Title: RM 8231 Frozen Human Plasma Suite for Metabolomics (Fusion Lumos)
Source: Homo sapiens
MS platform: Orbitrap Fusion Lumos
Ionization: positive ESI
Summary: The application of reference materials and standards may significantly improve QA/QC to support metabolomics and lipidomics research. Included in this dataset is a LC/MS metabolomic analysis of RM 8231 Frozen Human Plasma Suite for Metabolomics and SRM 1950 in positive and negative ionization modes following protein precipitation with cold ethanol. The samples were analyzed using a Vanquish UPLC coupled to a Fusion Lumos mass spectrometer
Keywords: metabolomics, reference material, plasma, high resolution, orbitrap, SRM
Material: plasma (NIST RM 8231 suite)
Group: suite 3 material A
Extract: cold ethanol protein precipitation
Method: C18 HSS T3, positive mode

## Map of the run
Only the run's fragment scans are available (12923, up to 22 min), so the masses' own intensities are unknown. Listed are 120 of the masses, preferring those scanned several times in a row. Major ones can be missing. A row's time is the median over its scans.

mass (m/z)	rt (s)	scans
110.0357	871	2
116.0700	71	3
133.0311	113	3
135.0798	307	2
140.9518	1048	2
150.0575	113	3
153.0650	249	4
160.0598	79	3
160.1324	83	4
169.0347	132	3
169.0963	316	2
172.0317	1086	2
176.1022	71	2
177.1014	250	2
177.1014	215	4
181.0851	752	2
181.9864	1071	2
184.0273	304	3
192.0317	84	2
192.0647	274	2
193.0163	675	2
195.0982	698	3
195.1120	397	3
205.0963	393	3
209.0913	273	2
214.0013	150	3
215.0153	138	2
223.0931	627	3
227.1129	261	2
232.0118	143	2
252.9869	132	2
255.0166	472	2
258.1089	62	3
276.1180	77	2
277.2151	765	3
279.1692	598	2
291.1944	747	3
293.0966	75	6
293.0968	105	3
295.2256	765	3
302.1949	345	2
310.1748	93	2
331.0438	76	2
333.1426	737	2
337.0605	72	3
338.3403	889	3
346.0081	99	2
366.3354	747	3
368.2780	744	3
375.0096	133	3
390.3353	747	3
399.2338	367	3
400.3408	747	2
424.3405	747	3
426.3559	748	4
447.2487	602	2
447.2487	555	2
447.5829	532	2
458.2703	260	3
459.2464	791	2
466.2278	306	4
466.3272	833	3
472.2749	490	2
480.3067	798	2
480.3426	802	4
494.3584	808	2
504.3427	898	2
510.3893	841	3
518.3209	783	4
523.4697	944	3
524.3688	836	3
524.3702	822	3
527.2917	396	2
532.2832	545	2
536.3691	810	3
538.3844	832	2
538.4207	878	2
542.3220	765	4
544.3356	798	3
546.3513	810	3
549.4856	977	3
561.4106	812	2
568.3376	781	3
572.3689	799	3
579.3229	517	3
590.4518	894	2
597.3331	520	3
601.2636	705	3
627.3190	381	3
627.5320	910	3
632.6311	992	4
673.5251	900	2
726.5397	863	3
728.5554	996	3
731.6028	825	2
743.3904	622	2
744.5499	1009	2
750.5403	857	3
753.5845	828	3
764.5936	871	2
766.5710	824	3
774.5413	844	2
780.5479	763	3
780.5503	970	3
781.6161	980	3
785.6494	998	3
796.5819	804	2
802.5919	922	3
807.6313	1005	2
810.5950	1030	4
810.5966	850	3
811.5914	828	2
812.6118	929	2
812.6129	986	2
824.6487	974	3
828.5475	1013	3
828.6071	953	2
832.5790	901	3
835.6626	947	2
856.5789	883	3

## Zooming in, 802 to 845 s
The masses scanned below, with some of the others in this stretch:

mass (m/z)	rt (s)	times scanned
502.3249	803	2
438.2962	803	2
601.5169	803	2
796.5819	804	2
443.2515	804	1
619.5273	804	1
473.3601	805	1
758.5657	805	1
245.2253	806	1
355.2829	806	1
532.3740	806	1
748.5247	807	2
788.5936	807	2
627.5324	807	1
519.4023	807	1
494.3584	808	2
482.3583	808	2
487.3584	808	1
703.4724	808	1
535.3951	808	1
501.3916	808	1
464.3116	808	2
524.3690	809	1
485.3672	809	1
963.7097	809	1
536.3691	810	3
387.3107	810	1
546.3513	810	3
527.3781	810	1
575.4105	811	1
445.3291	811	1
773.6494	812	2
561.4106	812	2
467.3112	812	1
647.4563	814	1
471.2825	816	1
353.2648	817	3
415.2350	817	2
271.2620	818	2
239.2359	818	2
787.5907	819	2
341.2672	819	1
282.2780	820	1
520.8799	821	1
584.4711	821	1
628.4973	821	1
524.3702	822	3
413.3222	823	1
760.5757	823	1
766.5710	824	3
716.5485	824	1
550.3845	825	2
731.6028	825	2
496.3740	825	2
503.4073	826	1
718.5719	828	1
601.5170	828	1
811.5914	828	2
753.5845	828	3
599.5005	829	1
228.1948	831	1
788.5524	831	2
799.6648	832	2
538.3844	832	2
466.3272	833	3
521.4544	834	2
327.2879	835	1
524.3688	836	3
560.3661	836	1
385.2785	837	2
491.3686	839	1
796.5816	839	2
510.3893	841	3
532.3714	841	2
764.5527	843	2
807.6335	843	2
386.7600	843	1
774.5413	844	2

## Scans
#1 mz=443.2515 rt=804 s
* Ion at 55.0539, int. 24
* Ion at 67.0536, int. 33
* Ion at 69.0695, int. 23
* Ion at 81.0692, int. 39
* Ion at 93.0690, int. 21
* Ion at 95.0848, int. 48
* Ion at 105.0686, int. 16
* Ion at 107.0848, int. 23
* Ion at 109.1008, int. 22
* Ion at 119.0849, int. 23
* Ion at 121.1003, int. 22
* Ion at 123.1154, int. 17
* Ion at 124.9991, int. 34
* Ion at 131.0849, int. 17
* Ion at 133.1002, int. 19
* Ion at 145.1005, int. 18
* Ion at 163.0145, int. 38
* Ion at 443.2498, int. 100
Ion formula probably C21H41NaO6P+. Another ion of the same compound would help confirm this.
Peaks:
- m/z 55.0539 C4H7+
- m/z 67.0536 C5H7+
- m/z 69.0695 C5H9+
- m/z 81.0692 C6H9+
- m/z 93.0690 C7H9+
- m/z 95.0848 C7H11+
- m/z 105.0686 C8H9+
- m/z 107.0848 C8H11+
- m/z 109.1008 C8H13+
- m/z 119.0849 C9H11+
- m/z 121.1003 C9H13+
- m/z 123.1154 C9H15+
- m/z 131.0849 C10H11+
- m/z 133.1002 C10H13+
- m/z 145.1005 C11H13+
- m/z 443.2498 C21H41NaO6P+ precursor

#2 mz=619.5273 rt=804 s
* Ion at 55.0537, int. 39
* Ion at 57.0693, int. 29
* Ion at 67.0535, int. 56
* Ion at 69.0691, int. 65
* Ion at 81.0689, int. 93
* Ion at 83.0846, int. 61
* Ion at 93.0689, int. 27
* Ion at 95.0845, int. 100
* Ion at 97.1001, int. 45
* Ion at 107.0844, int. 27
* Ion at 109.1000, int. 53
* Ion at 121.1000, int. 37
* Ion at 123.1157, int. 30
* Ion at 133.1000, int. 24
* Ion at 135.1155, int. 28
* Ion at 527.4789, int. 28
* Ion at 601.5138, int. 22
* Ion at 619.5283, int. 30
C39H71O5+; most likely C39H70O5 as [M+H]+. No structure assigned.
Peaks:
- m/z 55.0537 C4H7+
- m/z 57.0693 C4H9+
- m/z 67.0535 C5H7+
- m/z 69.0691 C5H9+
- m/z 81.0689 C6H9+
- m/z 83.0846 C6H11+
- m/z 93.0689 C7H9+
- m/z 95.0845 C7H11+
- m/z 97.1001 C7H13+
- m/z 107.0844 C8H11+
- m/z 109.1000 C8H13+
- m/z 121.1000 C9H13+
- m/z 123.1157 C9H15+
- m/z 133.1000 C10H13+
- m/z 135.1155 C10H15+
- m/z 527.4789 C36H63O2+ (C3H8O3 lost)
- m/z 601.5138 C39H69O4+ (H2O lost)
- m/z 619.5283 C39H71O5+ precursor

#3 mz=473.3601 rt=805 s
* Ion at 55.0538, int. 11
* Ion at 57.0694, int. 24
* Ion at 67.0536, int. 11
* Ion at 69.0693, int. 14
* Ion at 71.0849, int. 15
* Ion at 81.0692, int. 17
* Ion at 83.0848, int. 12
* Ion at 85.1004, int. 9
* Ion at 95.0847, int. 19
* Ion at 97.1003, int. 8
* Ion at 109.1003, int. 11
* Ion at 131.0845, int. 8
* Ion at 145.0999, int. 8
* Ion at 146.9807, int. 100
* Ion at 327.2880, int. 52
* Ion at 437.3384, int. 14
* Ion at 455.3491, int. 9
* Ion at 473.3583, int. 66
Ion formula C30H49O4+; adduct and structure open.
Peaks:
- m/z 55.0538 C4H7+
- m/z 57.0694 C4H9+
- m/z 67.0536 C5H7+
- m/z 69.0693 C5H9+
- m/z 71.0849 C5H11+
- m/z 81.0692 C6H9+
- m/z 83.0848 C6H11+
- m/z 85.1004 C6H13+
- m/z 95.0847 C7H11+
- m/z 97.1003 C7H13+
- m/z 109.1003 C8H13+
- m/z 131.0845 C10H11+
- m/z 145.0999 C11H13+
- m/z 327.2880 C20H39O3+
- m/z 437.3384 C30H45O2+ (2 H2O lost)
- m/z 455.3491 C30H47O3+ (H2O lost)
- m/z 473.3583 C30H49O4+ precursor

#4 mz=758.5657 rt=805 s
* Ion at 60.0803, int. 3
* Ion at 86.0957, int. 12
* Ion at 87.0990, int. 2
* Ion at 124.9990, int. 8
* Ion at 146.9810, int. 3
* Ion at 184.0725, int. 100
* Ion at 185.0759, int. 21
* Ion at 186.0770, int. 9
A weak lead: PC 34:2, C42H80NO8P, [M+H]+.
Peaks:
- m/z 86.0957 C5H12N+
- m/z 124.9990 C2H6O4P+
- m/z 184.0725 C5H15NO4P+

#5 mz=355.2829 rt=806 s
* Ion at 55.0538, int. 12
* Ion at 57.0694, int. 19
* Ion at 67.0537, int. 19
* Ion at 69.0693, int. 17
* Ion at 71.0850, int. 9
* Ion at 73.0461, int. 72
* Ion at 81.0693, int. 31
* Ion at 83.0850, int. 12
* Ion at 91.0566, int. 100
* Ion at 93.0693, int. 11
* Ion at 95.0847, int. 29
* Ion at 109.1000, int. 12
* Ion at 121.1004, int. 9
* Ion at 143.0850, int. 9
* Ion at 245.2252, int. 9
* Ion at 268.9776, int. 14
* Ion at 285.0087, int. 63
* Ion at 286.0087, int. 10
Ion formula C21H39O4+; adduct and structure open. Some main peaks are unassigned, so the spectrum may be mixed.

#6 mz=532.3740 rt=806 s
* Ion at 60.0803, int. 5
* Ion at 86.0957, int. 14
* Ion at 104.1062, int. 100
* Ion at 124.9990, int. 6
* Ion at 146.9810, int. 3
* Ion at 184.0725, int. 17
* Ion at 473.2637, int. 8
A weak lead: LPC O-20:3, C28H54NO6P, [M+H]+.
Peaks:
- m/z 60.0803 C3H10N+
- m/z 86.0957 C5H12N+
- m/z 104.1062 C5H14NO+
- m/z 124.9990 C2H6O4P+
- m/z 184.0725 C5H15NO4P+

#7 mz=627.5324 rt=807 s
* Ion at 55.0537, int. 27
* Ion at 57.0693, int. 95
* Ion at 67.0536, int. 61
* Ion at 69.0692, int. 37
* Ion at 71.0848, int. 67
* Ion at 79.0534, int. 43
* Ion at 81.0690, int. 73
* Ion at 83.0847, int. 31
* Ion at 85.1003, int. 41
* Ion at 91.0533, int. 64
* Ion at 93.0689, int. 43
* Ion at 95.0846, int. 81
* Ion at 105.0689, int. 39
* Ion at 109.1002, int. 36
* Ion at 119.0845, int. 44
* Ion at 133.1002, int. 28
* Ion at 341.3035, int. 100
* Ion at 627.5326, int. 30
Ion formula probably C41H71O4+.
Peaks:
- m/z 55.0537 C4H7+
- m/z 57.0693 C4H9+
- m/z 67.0536 C5H7+
- m/z 69.0692 C5H9+
- m/z 71.0848 C5H11+
- m/z 79.0534 C6H7+
- m/z 81.0690 C6H9+
- m/z 83.0847 C6H11+
- m/z 85.1003 C6H13+
- m/z 91.0533 C7H7+
- m/z 93.0689 C7H9+
- m/z 95.0846 C7H11+
- m/z 105.0689 C8H9+
- m/z 109.1002 C8H13+
- m/z 119.0845 C9H11+
- m/z 133.1002 C10H13+
- m/z 341.3035 C21H41O3+
- m/z 627.5326 C41H71O4+ precursor

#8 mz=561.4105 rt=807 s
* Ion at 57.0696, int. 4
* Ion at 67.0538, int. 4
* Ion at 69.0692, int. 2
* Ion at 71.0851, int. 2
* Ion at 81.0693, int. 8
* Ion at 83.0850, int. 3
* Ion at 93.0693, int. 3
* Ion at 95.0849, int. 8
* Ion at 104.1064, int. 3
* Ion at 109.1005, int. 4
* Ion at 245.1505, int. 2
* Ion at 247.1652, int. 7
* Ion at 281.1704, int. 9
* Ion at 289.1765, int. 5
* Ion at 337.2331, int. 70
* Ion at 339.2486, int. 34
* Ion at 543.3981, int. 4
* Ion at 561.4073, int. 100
Fragments with one fitting formula: 109.1005 C8H13+, 95.0849 C7H11+, 81.0693 C6H9+, 67.0538 C5H7+, 57.0696 C4H9+. Formula: undetermined. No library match.

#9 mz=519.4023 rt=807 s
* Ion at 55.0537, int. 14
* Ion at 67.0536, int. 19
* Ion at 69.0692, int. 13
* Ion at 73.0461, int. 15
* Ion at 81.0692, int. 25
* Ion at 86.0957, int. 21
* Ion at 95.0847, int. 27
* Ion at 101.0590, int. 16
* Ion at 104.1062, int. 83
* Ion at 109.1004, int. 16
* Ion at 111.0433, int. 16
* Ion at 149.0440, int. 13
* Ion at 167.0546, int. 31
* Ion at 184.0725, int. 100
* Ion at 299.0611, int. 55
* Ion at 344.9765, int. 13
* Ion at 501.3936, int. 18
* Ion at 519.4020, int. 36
Fragments with one fitting formula: 111.0433 C6H7O2+, 109.1004 C8H13+, 104.1062 C5H14NO+, 101.0590 C5H9O2+, 95.0847 C7H11+, 86.0957 C5H12N+, 81.0692 C6H9+, 69.0692 C5H9+, 67.0536 C5H7+, 55.0537 C4H7+. Formula: undetermined. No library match.

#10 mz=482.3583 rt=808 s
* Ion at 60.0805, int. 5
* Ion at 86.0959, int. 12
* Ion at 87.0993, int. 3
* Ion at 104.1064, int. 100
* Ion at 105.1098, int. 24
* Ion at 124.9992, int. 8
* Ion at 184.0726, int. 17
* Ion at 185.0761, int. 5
Lipid LPC O-16:0 (C24H52NO6P, [M+H]+), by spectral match. Branching and the place of the chain on the backbone are not determined.
Peaks:
- m/z 60.0805 C3H10N+
- m/z 86.0959 C5H12N+
- m/z 104.1064 C5H14NO+
- m/z 124.9992 C2H6O4P+
- m/z 184.0726 C5H15NO4P+

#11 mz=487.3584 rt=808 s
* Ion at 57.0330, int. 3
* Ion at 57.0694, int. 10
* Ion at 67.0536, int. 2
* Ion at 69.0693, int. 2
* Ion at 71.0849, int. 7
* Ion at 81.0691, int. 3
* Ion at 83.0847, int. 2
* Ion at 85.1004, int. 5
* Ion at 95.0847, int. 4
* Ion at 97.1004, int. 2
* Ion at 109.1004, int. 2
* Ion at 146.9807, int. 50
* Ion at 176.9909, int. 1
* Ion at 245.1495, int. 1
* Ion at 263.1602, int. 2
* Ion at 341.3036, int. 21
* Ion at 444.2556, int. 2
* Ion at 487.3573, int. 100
Ion formula probably C25H52NaO7+. Another ion of the same compound would help confirm this.

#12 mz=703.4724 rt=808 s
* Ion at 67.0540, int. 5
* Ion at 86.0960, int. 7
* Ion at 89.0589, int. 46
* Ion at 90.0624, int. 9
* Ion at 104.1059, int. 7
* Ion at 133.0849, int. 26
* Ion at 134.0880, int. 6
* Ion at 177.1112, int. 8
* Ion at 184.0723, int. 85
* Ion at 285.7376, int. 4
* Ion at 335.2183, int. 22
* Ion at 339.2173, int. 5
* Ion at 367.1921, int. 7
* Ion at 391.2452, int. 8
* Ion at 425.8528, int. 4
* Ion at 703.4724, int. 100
Fragments with one fitting formula: 133.0849 C6H13O3+, 104.1059 C5H14NO+, 89.0589 C4H9O2+, 86.0960 C5H12N+, 67.0540 C5H7+. Formula: undetermined. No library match.

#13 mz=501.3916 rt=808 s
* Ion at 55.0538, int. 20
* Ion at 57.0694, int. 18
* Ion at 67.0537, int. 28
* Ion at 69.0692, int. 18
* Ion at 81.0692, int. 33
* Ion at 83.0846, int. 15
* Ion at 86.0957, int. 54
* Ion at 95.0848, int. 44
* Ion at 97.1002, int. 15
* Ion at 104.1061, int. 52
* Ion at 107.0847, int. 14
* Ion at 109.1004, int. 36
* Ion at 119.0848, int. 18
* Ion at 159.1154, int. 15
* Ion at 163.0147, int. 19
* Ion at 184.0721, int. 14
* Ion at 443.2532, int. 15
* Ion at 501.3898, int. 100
Fragments with one fitting formula: 159.1154 C12H15+, 119.0848 C9H11+, 109.1004 C8H13+, 107.0847 C8H11+, 104.1061 C5H14NO+, 97.1002 C7H13+, 95.0848 C7H11+, 86.0957 C5H12N+, 83.0846 C6H11+, 81.0692 C6H9+, 69.0692 C5H9+, 67.0537 C5H7+, 57.0694 C4H9+, 55.0538 C4H7+. Formula: undetermined. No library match.

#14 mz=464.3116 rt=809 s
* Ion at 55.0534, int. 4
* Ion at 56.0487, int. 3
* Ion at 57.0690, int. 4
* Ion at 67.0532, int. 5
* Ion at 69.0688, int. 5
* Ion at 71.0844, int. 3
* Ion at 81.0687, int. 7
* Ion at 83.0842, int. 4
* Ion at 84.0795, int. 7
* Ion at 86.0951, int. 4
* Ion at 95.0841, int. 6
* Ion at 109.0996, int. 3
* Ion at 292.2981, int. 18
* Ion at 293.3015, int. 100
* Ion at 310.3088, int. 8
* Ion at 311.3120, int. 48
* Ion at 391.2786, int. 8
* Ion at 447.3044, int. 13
Ion formula C23H47NO6P+; adduct and structure open. Some main peaks are unassigned, so the spectrum may be mixed.

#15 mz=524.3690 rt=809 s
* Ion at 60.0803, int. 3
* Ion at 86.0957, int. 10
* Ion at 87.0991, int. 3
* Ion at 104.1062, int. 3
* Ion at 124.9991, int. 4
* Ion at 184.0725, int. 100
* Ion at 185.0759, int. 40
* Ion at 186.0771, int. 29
Lipid: LPC 18:0 (C26H54NO7P, [M+H]+).
Peaks:
- m/z 86.0957 C5H12N+
- m/z 124.9991 C2H6O4P+
- m/z 184.0725 C5H15NO4P+

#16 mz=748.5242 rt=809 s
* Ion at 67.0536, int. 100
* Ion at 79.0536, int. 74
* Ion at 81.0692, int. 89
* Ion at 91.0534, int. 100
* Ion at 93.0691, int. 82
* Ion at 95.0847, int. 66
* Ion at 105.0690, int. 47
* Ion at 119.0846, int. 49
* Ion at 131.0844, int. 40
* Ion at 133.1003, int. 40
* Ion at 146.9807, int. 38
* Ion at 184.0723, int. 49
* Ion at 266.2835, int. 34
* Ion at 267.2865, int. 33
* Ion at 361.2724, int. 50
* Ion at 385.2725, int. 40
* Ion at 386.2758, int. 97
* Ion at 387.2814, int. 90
Ion formula probably C43H75NO7P+. Likely class: Glycerophospholipids.
Peaks:
- m/z 67.0536 C5H7+
- m/z 79.0536 C6H7+
- m/z 81.0692 C6H9+
- m/z 91.0534 C7H7+
- m/z 93.0691 C7H9+
- m/z 95.0847 C7H11+
- m/z 105.0690 C8H9+
- m/z 119.0846 C9H11+
- m/z 131.0844 C10H11+
- m/z 133.1003 C10H13+
- m/z 184.0723 C5H15NO4P+
- m/z 385.2725 C28H35N+•

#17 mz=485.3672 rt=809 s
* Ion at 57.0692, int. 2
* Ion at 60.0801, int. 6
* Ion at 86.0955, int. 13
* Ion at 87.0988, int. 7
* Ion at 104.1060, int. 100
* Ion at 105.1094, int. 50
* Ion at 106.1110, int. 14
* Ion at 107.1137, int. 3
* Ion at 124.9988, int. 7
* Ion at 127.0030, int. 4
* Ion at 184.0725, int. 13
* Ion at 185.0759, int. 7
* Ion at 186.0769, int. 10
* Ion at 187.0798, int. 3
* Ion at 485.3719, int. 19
Fragments with one fitting formula: 104.1060 C5H14NO+, 86.0955 C5H12N+, 60.0801 C3H10N+. Formula: undetermined. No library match.

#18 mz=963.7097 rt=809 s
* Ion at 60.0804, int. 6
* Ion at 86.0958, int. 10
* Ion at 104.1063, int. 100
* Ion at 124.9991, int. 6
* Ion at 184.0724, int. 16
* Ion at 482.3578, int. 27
Appears at about the same time as scan 10, and together they fit one molecule, C24H52NO6P, as [M+H]+ there and [2M+H]+ here. That would make the ion C48H105N2O12P2+.
Peaks:
- m/z 60.0804 C3H10N+
- m/z 86.0958 C5H12N+
- m/z 104.1063 C5H14NO+
- m/z 124.9991 C2H6O4P+
- m/z 184.0724 C5H15NO4P+

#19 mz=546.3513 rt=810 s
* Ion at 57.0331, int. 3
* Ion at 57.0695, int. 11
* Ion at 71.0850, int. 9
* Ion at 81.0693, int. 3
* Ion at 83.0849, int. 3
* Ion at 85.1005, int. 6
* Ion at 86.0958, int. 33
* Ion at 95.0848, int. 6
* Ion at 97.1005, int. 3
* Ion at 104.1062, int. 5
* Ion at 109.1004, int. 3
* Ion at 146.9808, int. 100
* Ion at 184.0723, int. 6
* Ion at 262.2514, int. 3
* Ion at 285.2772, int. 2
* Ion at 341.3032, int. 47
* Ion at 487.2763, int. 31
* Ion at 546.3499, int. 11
Appears at about the same time as scan 15, and together they fit one molecule, C26H54NO7P, as [M+H]+ there and [M+Na]+ here. So this ion is probably C26H54NNaO7P+.
Peaks:
- m/z 57.0695 C4H9+
- m/z 71.0850 C5H11+
- m/z 85.1005 C6H13+
- m/z 86.0958 C5H12N+
- m/z 95.0848 C7H11+
- m/z 104.1062 C5H14NO+
- m/z 146.9808 C2H5NaO4P+
- m/z 341.3032 C21H41O3+
- m/z 487.2763 C23H45NaO7P+ (C3H9N lost)
- m/z 546.3499 C26H54NNaO7P+ precursor

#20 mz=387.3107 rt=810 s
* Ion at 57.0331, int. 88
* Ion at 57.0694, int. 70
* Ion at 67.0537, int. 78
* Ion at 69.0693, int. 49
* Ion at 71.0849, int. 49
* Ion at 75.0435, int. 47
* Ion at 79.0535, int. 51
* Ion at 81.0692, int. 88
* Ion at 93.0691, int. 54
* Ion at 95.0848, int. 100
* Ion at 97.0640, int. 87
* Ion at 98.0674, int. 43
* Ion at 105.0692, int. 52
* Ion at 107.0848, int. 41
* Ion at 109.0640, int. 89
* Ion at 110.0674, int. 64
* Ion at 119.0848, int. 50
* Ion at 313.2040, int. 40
Fragments with one fitting formula: 119.0848 C9H11+, 109.0640 C7H9O+, 107.0848 C8H11+, 105.0692 C8H9+, 97.0640 C6H9O+, 95.0848 C7H11+, 93.0691 C7H9+, 81.0692 C6H9+, 79.0535 C6H7+, 75.0435 C3H7O2+, 71.0849 C5H11+, 69.0693 C5H9+, 67.0537 C5H7+, 57.0694 C4H9+, 57.0331 C3H5O+. Formula: undetermined. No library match.

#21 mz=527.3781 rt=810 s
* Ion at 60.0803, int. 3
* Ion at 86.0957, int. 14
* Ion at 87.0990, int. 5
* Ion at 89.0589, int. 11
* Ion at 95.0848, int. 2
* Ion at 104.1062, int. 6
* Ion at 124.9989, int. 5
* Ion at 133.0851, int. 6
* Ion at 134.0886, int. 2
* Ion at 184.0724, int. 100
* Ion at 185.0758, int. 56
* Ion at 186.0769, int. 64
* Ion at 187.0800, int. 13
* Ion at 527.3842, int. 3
Fragments with one fitting formula: 133.0851 C6H13O3+, 104.1062 C5H14NO+, 89.0589 C4H9O2+, 86.0957 C5H12N+. Tentative formulas, best first: C27H51N4O6+, score 0.10. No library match.

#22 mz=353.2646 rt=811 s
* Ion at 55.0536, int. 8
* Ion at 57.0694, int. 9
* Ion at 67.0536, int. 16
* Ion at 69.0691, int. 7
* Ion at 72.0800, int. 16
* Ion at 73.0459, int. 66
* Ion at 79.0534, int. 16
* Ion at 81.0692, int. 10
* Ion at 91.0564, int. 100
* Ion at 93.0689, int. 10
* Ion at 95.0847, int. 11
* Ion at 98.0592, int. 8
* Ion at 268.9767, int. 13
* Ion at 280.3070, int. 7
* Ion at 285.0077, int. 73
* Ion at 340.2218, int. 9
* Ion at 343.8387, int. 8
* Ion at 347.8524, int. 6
Reads as siloxane background ion. This scan alone may not settle the call.

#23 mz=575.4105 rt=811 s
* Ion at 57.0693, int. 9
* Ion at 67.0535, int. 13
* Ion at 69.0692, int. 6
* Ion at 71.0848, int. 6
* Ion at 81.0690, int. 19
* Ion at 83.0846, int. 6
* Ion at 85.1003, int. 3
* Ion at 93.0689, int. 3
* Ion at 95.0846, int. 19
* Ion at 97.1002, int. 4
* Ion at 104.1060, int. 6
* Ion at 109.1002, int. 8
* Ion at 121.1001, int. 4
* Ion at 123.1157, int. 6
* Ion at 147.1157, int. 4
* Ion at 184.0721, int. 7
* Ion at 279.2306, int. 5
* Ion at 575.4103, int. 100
Fragments with one fitting formula: 147.1157 C11H15+, 123.1157 C9H15+, 121.1001 C9H13+, 109.1002 C8H13+, 104.1060 C5H14NO+, 97.1002 C7H13+, 95.0846 C7H11+, 93.0689 C7H9+, 85.1003 C6H13+, 83.0846 C6H11+, 81.0690 C6H9+, 71.0848 C5H11+, 69.0692 C5H9+, 67.0535 C5H7+, 57.0693 C4H9+. Formula: undetermined. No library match.

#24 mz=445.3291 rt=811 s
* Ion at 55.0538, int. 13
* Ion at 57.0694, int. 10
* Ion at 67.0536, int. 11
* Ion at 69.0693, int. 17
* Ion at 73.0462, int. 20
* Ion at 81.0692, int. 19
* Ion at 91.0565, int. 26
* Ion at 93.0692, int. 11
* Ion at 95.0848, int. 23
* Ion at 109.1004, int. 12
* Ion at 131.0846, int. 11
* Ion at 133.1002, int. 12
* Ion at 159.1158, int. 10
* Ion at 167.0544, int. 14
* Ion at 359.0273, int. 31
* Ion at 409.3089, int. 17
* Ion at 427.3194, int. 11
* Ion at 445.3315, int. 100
Fragments with one fitting formula: 159.1158 C12H15+, 133.1002 C10H13+, 131.0846 C10H11+, 109.1004 C8H13+, 95.0848 C7H11+, 93.0692 C7H9+, 81.0692 C6H9+, 69.0693 C5H9+, 67.0536 C5H7+, 57.0694 C4H9+, 55.0538 C4H7+. Formula: undetermined. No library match.

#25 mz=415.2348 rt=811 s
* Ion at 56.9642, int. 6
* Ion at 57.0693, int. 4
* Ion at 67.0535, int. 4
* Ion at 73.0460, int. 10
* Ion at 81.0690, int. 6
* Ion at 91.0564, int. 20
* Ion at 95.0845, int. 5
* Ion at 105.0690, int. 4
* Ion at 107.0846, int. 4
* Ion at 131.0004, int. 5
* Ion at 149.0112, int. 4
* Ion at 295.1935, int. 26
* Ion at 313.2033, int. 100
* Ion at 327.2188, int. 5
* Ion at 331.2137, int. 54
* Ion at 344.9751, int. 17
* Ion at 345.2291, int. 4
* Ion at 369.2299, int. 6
Fragments with one fitting formula: 95.0845 C7H11+, 81.0690 C6H9+. Tentative formulas, best first: C19H35N4O4S+, score 0.19. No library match.

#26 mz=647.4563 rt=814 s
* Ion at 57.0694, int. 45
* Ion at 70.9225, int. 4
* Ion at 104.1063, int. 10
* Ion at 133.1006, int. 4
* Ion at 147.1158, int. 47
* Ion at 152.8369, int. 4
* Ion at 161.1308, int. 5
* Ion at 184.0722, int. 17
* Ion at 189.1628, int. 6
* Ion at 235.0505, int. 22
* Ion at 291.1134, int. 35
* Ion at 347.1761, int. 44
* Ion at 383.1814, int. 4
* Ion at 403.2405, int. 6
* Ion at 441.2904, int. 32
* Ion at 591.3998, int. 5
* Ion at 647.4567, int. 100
Fragments with one fitting formula: 161.1308 C12H17+, 147.1158 C11H15+, 133.1006 C10H13+, 104.1063 C5H14NO+, 57.0694 C4H9+. Formula: undetermined. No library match.

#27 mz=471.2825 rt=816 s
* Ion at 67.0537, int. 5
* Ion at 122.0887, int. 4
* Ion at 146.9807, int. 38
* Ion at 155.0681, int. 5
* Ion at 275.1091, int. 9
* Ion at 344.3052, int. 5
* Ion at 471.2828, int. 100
Ion formula probably C23H45NaO6P+.
Peaks:
- m/z 67.0537 C5H7+
- m/z 146.9807 C2H5NaO4P+
- m/z 471.2828 C23H45NaO6P+ precursor

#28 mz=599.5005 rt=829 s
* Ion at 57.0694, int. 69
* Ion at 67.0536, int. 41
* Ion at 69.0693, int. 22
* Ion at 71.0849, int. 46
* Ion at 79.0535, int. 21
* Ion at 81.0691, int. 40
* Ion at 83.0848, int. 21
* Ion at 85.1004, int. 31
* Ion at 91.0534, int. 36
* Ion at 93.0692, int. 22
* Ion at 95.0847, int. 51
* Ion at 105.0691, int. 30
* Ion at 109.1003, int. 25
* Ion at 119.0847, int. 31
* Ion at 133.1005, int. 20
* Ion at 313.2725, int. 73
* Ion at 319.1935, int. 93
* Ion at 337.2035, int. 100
Ion formula probably C39H67O4+. Likely class: Glycerolipids.
Peaks:
- m/z 57.0694 C4H9+
- m/z 67.0536 C5H7+
- m/z 69.0693 C5H9+
- m/z 71.0849 C5H11+
- m/z 79.0535 C6H7+
- m/z 81.0691 C6H9+
- m/z 83.0848 C6H11+
- m/z 85.1004 C6H13+
- m/z 91.0534 C7H7+
- m/z 93.0692 C7H9+
- m/z 95.0847 C7H11+
- m/z 105.0691 C8H9+
- m/z 109.1003 C8H13+
- m/z 119.0847 C9H11+
- m/z 133.1005 C10H13+
- m/z 313.2725 C19H37O3+

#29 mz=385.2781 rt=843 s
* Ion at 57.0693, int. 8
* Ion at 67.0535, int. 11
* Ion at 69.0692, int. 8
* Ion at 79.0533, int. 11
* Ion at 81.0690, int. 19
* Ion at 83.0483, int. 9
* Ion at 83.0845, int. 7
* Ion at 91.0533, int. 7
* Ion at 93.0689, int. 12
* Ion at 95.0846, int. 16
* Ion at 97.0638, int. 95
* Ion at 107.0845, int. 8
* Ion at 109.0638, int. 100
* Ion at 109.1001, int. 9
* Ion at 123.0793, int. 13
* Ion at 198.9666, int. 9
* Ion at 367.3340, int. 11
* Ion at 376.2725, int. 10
Fragments with one fitting formula: 123.0793 C8H11O+, 109.1001 C8H13+, 109.0638 C7H9O+, 107.0845 C8H11+, 97.0638 C6H9O+, 95.0846 C7H11+, 93.0689 C7H9+, 91.0533 C7H7+, 83.0845 C6H11+, 83.0483 C5H7O+, 81.0690 C6H9+, 79.0533 C6H7+, 69.0692 C5H9+, 67.0535 C5H7+, 57.0693 C4H9+. Formula: undetermined. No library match.

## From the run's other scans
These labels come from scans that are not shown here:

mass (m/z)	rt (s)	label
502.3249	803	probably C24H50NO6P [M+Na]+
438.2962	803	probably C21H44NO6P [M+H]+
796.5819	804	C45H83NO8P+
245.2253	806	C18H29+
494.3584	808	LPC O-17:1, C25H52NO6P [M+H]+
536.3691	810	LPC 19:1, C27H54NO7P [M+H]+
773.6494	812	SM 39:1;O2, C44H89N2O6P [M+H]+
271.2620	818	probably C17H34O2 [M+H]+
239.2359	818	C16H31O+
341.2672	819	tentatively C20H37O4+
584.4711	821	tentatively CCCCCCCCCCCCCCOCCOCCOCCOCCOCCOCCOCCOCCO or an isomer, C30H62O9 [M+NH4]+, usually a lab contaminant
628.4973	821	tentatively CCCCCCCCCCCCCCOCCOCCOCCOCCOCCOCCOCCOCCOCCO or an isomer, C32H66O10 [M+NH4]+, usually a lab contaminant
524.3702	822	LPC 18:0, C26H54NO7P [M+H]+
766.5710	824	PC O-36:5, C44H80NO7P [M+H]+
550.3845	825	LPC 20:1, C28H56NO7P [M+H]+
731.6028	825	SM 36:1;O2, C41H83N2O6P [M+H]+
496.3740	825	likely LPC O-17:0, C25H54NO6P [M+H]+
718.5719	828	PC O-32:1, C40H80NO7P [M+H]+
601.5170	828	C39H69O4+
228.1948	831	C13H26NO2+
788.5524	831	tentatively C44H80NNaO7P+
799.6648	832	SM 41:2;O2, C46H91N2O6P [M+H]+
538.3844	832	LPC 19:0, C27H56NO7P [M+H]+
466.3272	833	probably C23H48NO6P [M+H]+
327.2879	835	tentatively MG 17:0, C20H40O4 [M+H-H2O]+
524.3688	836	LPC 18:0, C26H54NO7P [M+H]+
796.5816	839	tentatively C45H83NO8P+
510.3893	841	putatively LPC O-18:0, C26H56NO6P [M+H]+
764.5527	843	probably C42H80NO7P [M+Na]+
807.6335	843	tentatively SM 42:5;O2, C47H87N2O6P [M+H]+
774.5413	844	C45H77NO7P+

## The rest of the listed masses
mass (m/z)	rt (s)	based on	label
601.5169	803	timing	probably [M+H-H2O]+ of the molecule that gives 619.5273 (C39H70O5)
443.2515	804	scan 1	tentatively C21H41NaO6P+
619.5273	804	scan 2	probably C39H70O5 [M+H]+
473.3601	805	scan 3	C30H49O4+
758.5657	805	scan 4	tentatively PC 34:2, C42H80NO8P [M+H]+
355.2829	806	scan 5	probably C21H39O4+ (the spectrum may be mixed)
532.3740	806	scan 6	tentatively LPC O-20:3, C28H54NO6P [M+H]+
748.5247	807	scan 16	tentatively C43H75NO7P+
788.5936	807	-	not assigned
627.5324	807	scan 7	tentatively C41H71O4+
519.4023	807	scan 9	not assigned
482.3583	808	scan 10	putatively LPC O-16:0, C24H52NO6P [M+H]+
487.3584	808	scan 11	tentatively C25H52NaO7+
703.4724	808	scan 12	not assigned
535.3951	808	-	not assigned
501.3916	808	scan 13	not assigned
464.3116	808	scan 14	probably C23H47NO6P+ (the spectrum may be mixed)
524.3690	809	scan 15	LPC 18:0, C26H54NO7P [M+H]+
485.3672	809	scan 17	not assigned
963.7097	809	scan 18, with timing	probably [2M+H]+ of the molecule that gives 482.3583 (putatively LPC O-16:0)
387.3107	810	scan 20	not assigned
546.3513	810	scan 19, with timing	probably [M+Na]+ of the molecule that gives 524.3690 (LPC 18:0)
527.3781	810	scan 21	not assigned
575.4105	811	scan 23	not assigned
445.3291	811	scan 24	not assigned
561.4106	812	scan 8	not assigned
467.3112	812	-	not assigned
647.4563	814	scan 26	not assigned
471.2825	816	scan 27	tentatively C23H45NaO6P+
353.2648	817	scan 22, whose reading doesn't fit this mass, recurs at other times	not assigned (perhaps background, or a peak's tail)
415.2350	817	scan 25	not assigned
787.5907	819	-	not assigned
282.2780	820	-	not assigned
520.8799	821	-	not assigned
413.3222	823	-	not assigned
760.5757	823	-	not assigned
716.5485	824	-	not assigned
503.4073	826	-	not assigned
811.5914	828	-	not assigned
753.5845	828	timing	probably [M+Na]+ of the molecule that gives 731.6028 (SM 36:1;O2)
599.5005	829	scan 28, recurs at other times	tentatively C39H67O4+ (perhaps background, or a peak's tail)
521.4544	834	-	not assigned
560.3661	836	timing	probably [M+Na]+ of the molecule that gives 538.3844 (LPC 19:0)
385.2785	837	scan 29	not assigned
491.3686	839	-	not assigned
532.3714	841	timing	probably [M+Na]+ of the molecule that gives 510.3893 (putatively LPC O-18:0)
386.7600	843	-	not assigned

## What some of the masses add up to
- At 804 s, 2 masses probably come from one molecule, C39H70O5: 619.5273 [M+H]+ and 601.5169 [M+H-H2O]+.
- At 808 s, 2 masses probably come from one molecule, putatively LPC O-16:0 (C24H52NO6P): 482.3583 [M+H]+ and 963.7097 [2M+H]+.
- At 809 s, 2 masses probably come from one molecule, LPC 18:0 (C26H54NO7P): 524.3690 [M+H]+ and 546.3513 [M+Na]+.
- At 825 s, 2 masses probably come from one molecule, SM 36:1;O2 (C41H83N2O6P): 731.6028 [M+H]+ and 753.5845 [M+Na]+.
- At 832 s, 2 masses probably come from one molecule, LPC 19:0 (C27H56NO7P): 538.3844 [M+H]+ and 560.3661 [M+Na]+.
- At 841 s, 2 masses probably come from one molecule, putatively LPC O-18:0 (C26H56NO6P): 510.3893 [M+H]+ and 532.3714 [M+Na]+.